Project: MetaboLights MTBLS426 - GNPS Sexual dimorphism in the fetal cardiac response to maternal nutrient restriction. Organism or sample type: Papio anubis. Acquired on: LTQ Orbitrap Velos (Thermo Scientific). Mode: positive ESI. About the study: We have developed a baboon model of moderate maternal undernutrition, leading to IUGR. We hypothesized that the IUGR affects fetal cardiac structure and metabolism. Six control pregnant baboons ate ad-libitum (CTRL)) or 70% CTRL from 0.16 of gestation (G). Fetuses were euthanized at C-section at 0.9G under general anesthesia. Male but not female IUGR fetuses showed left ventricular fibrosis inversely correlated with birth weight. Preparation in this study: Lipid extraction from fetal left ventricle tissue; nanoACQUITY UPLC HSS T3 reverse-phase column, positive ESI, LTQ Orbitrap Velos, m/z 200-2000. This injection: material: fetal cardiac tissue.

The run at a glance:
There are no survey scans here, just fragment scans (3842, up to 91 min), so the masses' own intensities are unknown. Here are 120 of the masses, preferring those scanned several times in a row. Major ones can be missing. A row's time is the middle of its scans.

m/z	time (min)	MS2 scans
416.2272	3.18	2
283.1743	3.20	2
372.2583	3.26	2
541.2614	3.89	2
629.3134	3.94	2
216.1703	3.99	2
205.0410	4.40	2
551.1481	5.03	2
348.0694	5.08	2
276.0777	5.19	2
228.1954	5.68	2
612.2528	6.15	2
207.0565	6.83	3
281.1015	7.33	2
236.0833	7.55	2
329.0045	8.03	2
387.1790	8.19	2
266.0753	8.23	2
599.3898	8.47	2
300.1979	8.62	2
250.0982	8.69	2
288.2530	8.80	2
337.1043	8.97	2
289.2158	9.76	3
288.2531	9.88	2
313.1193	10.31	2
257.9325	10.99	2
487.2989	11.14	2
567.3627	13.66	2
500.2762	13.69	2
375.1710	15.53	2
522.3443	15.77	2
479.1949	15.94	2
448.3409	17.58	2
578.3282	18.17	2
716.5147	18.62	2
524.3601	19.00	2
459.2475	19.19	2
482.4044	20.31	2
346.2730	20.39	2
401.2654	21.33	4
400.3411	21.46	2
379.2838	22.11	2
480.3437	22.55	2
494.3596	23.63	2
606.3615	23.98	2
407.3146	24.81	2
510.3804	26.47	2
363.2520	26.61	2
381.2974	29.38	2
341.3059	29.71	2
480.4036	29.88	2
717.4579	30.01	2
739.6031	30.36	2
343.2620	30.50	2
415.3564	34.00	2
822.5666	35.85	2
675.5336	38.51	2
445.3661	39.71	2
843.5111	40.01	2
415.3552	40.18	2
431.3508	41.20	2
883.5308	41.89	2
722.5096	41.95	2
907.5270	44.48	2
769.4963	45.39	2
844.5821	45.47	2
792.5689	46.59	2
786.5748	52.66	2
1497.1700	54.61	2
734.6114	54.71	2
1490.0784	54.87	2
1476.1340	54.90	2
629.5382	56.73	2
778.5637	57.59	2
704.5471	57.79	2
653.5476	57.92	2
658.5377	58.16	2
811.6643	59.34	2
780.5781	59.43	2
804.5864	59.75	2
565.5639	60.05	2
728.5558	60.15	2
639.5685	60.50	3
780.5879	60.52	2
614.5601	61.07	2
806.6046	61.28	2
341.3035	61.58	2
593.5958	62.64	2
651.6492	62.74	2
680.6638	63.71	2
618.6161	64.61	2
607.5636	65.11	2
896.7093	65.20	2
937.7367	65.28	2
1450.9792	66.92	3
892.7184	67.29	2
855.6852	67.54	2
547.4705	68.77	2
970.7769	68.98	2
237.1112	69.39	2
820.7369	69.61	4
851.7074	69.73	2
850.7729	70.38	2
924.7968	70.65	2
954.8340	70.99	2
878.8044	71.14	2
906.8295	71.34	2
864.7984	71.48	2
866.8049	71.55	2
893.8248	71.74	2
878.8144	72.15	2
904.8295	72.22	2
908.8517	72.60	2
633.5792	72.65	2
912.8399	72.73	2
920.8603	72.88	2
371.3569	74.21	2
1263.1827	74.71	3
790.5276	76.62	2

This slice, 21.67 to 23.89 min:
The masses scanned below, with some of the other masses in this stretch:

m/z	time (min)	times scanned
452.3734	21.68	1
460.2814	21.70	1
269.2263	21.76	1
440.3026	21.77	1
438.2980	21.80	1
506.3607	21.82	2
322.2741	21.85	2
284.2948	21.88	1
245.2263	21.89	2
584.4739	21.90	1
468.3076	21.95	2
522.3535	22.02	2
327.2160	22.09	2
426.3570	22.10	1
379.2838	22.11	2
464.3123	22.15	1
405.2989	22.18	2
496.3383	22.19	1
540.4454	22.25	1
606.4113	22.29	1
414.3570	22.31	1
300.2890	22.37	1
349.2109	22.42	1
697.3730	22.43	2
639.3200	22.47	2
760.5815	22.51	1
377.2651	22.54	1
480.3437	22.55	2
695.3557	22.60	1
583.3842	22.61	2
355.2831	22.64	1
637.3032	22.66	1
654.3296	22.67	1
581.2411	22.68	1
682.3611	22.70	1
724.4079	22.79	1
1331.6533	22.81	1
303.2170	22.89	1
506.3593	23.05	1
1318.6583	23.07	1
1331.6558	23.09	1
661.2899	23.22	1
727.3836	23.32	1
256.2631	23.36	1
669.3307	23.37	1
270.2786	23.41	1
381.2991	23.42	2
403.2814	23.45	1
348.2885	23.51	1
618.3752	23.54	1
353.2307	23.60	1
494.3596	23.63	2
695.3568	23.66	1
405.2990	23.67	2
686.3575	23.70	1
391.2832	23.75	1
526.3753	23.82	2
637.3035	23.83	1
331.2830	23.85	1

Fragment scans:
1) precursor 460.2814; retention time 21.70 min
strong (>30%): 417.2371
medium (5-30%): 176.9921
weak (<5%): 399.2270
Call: Tentatively the lipid LPE O-16:1 (C21H44NO6P, [M+Na]+). Confidence 0.54.
Peak formulas, by exact mass: 417.2371 = C19H39NaO6P+ loss of C2H5N; 399.2270 = C19H37NaO5P+ loss of C2H7NO; 176.9921 = C3H7NaO5P+

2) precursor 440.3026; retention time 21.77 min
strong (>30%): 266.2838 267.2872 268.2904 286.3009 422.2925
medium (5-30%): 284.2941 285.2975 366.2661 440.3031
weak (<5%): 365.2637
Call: Ion formula C21H45NO6P+; adduct and structure open. The selected precursor is its M+2 isotope peak.

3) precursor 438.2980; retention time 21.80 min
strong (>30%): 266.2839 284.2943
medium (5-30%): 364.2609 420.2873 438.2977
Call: Lipid LPE O-16:1 (C21H44NO6P, [M+H]+), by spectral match.
Peak formulas, by exact mass: 438.2977 = C21H45NO6P+ (precursor); 420.2873 = C21H43NO5P+ loss of H2O; 364.2609 = C18H39NO4P+ loss of C3H6O2; 284.2943 = C18H38NO+; 266.2839 = C18H36N+

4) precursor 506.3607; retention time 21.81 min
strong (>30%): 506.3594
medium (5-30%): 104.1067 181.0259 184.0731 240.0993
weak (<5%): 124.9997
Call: C26H53NO6P+; most likely C26H52NO6P as [M+H]+. No structure assigned. Confidence 0.98. Class: Glycerophospholipids.
Peak formulas, by exact mass: 506.3594 = C26H53NO6P+ (precursor); 240.0993 = C8H19NO5P+; 184.0731 = C5H15NO4P+; 181.0259 = C5H10O5P+; 124.9997 = C2H6O4P+; 104.1067 = C5H14NO+

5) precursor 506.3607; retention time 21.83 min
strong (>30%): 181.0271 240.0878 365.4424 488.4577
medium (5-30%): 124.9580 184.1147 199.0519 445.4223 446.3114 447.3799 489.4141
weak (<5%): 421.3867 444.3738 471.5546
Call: Ion formula probably C26H53NO6P+. This scan alone may not settle the call.

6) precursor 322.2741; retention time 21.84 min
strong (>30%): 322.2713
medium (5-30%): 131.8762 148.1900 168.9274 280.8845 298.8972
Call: Ion formula probably C20H36NO2+.

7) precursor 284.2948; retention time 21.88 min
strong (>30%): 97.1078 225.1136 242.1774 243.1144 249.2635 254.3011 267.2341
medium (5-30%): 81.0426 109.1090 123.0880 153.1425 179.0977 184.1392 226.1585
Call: Ion formula probably C18H38NO+. This scan alone may not settle the call. Much of the strong signal is not assigned to this ion.

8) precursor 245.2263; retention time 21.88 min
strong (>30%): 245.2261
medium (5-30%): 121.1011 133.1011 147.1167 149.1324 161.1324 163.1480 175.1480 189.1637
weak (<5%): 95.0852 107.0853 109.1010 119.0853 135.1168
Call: Ion formula C18H29+; adduct and structure open. Confidence 1.00.
Candidates for C18H30O [M+H-H2O]+, with the chance of each: octadeca-7,9,12,15-tetraen-6-ol, CCC=CCC=CCC=CC=CC(O)CCCCC, p=0.12; octadeca-6,10,12,15-tetraen-9-ol, CCC=CCC=CC=CC(O)CC=CCCCCC, p=0.06; octadeca-4,6,9,12-tetraen-3-ol, CCCCCC=CCC=CCC=CC=CC(O)CC, p=0.04; not listed, p=0.78
Peak formulas, by exact mass: 245.2261 = C18H29+ (precursor); 189.1637 = C14H21+ loss of C4H8; 175.1480 = C13H19+ loss of C5H10; 163.1480 = C12H19+ loss of C6H10; 161.1324 = C12H17+ loss of C6H12; 149.1324 = C11H17+ loss of C7H12; 147.1167 = C11H15+ loss of C7H14; 135.1168 = C10H15+; 133.1011 = C10H13+; 121.1011 = C9H13+; 119.0853 = C9H11+; 109.1010 = C8H13+; 107.0853 = C8H11+; 95.0852 = C7H11+

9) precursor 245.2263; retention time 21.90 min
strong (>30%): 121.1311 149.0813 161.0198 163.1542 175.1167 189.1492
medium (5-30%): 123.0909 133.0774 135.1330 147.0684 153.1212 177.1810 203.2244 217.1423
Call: Ion formula C18H29+; adduct and structure open. This scan alone may not settle the call. Much of the strong signal is not assigned to this ion.

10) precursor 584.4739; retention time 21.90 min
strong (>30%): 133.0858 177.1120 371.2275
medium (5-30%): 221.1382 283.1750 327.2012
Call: Ion formula probably C30H66NO9+. Confidence 0.66. Class: Organooxygen compounds.
Candidates for C30H62O9 [M+NH4]+, with the chance of each: CCCCCCCCCCCCCCOCCOCCOCCOCCOCCOCCOCCOCCO, p=0.47; not listed, p=0.53
Peak formulas, by exact mass: 371.2275 = C16H35O9+; 327.2012 = C14H31O8+; 283.1750 = C12H27O7+; 221.1382 = C10H21O5+; 177.1120 = C8H17O4+; 133.0858 = C6H13O3+

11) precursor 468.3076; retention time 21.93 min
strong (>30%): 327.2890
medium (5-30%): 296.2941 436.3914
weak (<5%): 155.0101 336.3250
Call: Level 3: LPE 17:0 | C22H46NO7P | [M+H]+.
Peak formulas, by exact mass: 327.2890 = C20H39O3+; 296.2941 = C19H38NO+; 155.0101 = C3H8O5P+

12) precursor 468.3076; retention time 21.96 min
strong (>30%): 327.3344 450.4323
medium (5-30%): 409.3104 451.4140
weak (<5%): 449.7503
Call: Ion formula C22H47NO7P+; adduct and structure open. This scan alone may not settle the call. Much of the strong signal is not assigned to this ion.

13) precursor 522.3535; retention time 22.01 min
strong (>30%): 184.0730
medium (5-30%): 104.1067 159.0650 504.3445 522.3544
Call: LPC 18:1, C26H52NO7P, [M+H]+; lysophosphatidylcholine by its class-specific fragments. Double-bond position and branching are not determined.
Peak formulas, by exact mass: 522.3544 = C26H53NO7P+ (precursor); 504.3445 = C26H51NO6P+ loss of H2O; 184.0730 = C5H15NO4P+; 159.0650 = C7H11O4+; 104.1067 = C5H14NO+

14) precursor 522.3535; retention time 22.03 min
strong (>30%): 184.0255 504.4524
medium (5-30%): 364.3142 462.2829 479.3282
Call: Ion formula C26H53NO7P+; adduct and structure open. This scan alone may not settle the call. Much of the strong signal is not assigned to this ion.

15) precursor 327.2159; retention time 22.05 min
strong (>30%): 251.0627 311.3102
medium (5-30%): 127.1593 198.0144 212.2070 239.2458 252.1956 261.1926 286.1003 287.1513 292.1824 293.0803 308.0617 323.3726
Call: Not annotated.

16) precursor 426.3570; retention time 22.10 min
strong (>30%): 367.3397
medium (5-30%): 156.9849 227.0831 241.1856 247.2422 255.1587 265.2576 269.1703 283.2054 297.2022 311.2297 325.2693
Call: Ion formula probably C25H48NO4+. Much of the strong signal is not assigned to this ion.

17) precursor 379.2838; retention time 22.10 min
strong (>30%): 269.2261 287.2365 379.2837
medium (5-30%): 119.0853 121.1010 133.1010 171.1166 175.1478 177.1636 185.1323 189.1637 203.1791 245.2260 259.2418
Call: C23H39O4+; most likely C23H38O4 as [M+H]+. No structure assigned. Confidence 1.00. Class: Glycerolipids.
Peak formulas, by exact mass: 379.2837 = C23H39O4+ (precursor); 287.2365 = C20H31O+ loss of C3H8O3; 269.2261 = C20H29+; 259.2418 = C19H31+; 245.2260 = C18H29+; 203.1791 = C15H23+; 189.1637 = C14H21+; 185.1323 = C14H17+; 177.1636 = C13H21+; 175.1478 = C13H19+; 171.1166 = C13H15+; 133.1010 = C10H13+; 121.1010 = C9H13+; 119.0853 = C9H11+

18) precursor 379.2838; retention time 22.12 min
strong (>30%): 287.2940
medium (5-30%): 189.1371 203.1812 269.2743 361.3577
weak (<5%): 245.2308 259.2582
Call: Ion formula C23H39O4+; adduct and structure open. This scan alone may not settle the call.

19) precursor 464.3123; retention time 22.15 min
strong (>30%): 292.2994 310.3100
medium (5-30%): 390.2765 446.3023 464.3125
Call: [M+H]+ of LPE O-18:2, C23H46NO6P. Confidence 0.95.
Peak formulas, by exact mass: 464.3125 = C23H47NO6P+ (precursor); 446.3023 = C23H45NO5P+ loss of H2O; 390.2765 = C20H41NO4P+ loss of C3H6O2; 310.3100 = C20H40NO+; 292.2994 = C20H38N+

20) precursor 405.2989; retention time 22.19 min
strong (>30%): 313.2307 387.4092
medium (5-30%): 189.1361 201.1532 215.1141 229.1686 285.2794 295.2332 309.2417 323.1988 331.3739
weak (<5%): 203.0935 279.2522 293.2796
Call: Ion formula C25H41O4+; adduct and structure open. This scan alone may not settle the call. Much of the strong signal is not assigned to this ion.

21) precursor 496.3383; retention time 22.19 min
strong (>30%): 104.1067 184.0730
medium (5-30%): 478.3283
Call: lysophosphatidylcholine; LPC 16:0; C24H50NO7P; [M+H]+.
Peak formulas, by exact mass: 478.3283 = C24H49NO6P+ loss of H2O; 184.0730 = C5H15NO4P+; 104.1067 = C5H14NO+

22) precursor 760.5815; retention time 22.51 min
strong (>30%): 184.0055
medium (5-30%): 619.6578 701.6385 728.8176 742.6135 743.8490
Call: Ion formula probably C42H83NO8P+. This scan alone may not settle the call.

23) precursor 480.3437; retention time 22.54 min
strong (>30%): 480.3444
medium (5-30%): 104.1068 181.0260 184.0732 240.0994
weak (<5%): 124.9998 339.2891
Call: C24H51NO6P+; most likely C24H50NO6P as [M+H]+. No structure assigned. Confidence 0.97. Class: Glycerophospholipids.
Peak formulas, by exact mass: 480.3444 = C24H51NO6P+ (precursor); 339.2891 = C21H39O3+; 240.0994 = C8H19NO5P+; 184.0732 = C5H15NO4P+; 181.0260 = C5H10O5P+; 124.9998 = C2H6O4P+; 104.1068 = C5H14NO+

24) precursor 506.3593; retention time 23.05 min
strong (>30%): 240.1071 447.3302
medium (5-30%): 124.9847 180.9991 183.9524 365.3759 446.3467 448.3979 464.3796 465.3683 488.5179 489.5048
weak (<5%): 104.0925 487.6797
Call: Ion formula probably C26H53NO6P+.

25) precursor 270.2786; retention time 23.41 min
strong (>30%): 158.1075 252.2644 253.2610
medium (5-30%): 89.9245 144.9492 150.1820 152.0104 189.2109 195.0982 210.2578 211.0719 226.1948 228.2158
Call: Ion formula probably C17H36NO+. Much of the strong signal is not assigned to this ion.

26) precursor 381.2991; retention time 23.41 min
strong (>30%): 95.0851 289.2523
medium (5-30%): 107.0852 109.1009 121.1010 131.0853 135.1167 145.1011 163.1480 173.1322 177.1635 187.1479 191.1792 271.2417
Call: C23H41O4+; most likely C23H40O4 as [M+H]+. No structure assigned. Confidence 0.95. Class: Glycerolipids.
Peak formulas, by exact mass: 289.2523 = C20H33O+ loss of C3H8O3; 271.2417 = C20H31+; 191.1792 = C14H23+; 187.1479 = C14H19+; 177.1635 = C13H21+; 173.1322 = C13H17+; 163.1480 = C12H19+; 145.1011 = C11H13+; 135.1167 = C10H15+; 131.0853 = C10H11+; 121.1010 = C9H13+; 109.1009 = C8H13+; 107.0852 = C8H11+; 95.0851 = C7H11+

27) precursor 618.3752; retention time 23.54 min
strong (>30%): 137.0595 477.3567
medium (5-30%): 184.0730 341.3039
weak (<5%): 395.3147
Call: Ion formula C31H57NO9P+; adduct and structure open. Confidence 0.96. Class: Glycerophospholipids.
Peak formulas, by exact mass: 477.3567 = C29H49O5+; 395.3147 = C24H43O4+; 341.3039 = C21H41O3+; 184.0730 = C5H15NO4P+; 137.0595 = C8H9O2+

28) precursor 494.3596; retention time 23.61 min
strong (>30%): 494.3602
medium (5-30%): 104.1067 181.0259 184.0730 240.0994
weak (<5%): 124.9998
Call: Likely the lipid LPC O-17:1 (C25H52NO6P, [M+H]+). Confidence 0.86.
Peak formulas, by exact mass: 494.3602 = C25H53NO6P+ (precursor); 240.0994 = C8H19NO5P+; 184.0730 = C5H15NO4P+; 181.0259 = C5H10O5P+; 124.9998 = C2H6O4P+; 104.1067 = C5H14NO+

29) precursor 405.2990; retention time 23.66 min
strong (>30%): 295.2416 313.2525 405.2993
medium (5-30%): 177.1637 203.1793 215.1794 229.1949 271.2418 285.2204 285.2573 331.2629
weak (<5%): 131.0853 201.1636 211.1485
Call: Ion formula C25H41O4+; adduct and structure open. Confidence 0.94.
Peak formulas, by exact mass: 405.2993 = C25H41O4+ (precursor); 331.2629 = C22H35O2+ loss of C3H6O2; 313.2525 = C22H33O+ loss of C3H8O3; 295.2416 = C22H31+; 285.2573 = C21H33+; 285.2204 = C20H29O+; 271.2418 = C20H31+; 229.1949 = C17H25+; 215.1794 = C16H23+; 211.1485 = C16H19+; 203.1793 = C15H23+; 201.1636 = C15H21+; 177.1637 = C13H21+; 131.0853 = C10H11+

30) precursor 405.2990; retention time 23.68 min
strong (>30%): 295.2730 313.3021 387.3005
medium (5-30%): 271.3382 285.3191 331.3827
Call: Ion formula C25H41O4+; adduct and structure open. This scan alone may not settle the call. Much of the strong signal is not assigned to this ion.

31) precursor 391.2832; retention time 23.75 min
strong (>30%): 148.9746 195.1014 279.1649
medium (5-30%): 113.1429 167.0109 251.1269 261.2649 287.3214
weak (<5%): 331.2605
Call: C24H39O4+; most likely C24H38O4 as [M+H]+. No structure assigned. Much of the strong signal is not assigned to this ion.

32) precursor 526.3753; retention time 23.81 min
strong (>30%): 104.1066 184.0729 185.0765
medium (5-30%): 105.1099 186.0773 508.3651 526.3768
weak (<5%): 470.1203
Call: Ion formula probably C26H55NO7P+. The selected precursor is its M+2 isotope peak. Confidence 0.84.

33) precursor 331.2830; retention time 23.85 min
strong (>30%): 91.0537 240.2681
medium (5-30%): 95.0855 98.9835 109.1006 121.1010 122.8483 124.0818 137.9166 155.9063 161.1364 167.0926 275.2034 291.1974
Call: Ion formula probably C19H39O4+. This spectrum alone may not be enough to confirm it.

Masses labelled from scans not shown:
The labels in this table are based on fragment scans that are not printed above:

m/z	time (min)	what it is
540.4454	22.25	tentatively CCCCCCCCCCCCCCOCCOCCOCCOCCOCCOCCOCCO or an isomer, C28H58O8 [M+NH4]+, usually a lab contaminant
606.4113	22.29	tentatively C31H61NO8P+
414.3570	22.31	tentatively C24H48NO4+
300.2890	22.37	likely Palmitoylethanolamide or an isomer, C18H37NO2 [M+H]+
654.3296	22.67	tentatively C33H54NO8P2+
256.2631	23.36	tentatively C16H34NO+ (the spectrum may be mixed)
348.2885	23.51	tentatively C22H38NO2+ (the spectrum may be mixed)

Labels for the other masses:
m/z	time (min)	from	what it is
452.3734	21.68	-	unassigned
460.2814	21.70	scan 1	tentatively LPE O-16:1, C21H44NO6P [M+Na]+
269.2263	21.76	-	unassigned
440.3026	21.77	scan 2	perhaps an isotope peak of C21H45NO6P+
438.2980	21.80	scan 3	putatively LPE O-16:1, C21H44NO6P [M+H]+
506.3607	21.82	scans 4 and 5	probably C26H52NO6P [M+H]+
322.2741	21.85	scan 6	tentatively C20H36NO2+
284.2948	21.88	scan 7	tentatively C18H38NO+ (the spectrum may be mixed)
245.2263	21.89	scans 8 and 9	C18H29+
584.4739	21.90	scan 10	tentatively C30H66NO9+
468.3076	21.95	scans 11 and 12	LPE 17:0, C22H46NO7P [M+H]+
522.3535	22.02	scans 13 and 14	LPC 18:1, C26H52NO7P [M+H]+
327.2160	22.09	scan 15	unassigned
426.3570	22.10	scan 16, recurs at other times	tentatively C25H48NO4+ (the spectrum may be mixed) (perhaps background, or a peak's tail)
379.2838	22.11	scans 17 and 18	probably C23H38O4 [M+H]+
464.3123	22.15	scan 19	LPE O-18:2, C23H46NO6P [M+H]+
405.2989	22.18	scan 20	probably C25H41O4+ (the spectrum may be mixed)
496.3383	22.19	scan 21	LPC 16:0, C24H50NO7P [M+H]+
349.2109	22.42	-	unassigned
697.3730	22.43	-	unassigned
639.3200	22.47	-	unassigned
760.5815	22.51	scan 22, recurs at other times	tentatively C42H83NO8P+ (perhaps background, or a peak's tail)
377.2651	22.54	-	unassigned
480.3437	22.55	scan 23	probably C24H50NO6P [M+H]+
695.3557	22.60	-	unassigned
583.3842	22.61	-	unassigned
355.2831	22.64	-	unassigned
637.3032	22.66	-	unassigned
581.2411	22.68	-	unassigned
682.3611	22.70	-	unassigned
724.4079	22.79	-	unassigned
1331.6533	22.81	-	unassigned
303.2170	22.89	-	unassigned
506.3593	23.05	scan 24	tentatively C26H53NO6P+
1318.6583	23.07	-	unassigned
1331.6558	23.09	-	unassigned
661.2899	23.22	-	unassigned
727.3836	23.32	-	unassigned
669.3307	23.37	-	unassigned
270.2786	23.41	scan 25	tentatively C17H36NO+ (the spectrum may be mixed)
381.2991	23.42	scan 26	probably C23H40O4 [M+H]+
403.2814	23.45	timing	probably [M+Na]+ of the molecule that gives 381.2991 (C23H40O4)
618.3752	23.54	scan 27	C31H57NO9P+
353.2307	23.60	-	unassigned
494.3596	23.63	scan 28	likely LPC O-17:1, C25H52NO6P [M+H]+
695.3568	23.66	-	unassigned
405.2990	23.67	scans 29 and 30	C25H41O4+
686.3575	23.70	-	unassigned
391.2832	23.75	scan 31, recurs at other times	probably C24H38O4 [M+H]+ (the spectrum may be mixed) (perhaps background, or a peak's tail)
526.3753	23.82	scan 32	perhaps an isotope peak of C26H55NO7P+
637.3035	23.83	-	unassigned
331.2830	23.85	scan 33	tentatively C19H39O4+

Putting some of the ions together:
- At 23.42 min, 2 masses probably come from one molecule, C23H40O4: 381.2991 [M+H]+ and 403.2814 [M+Na]+.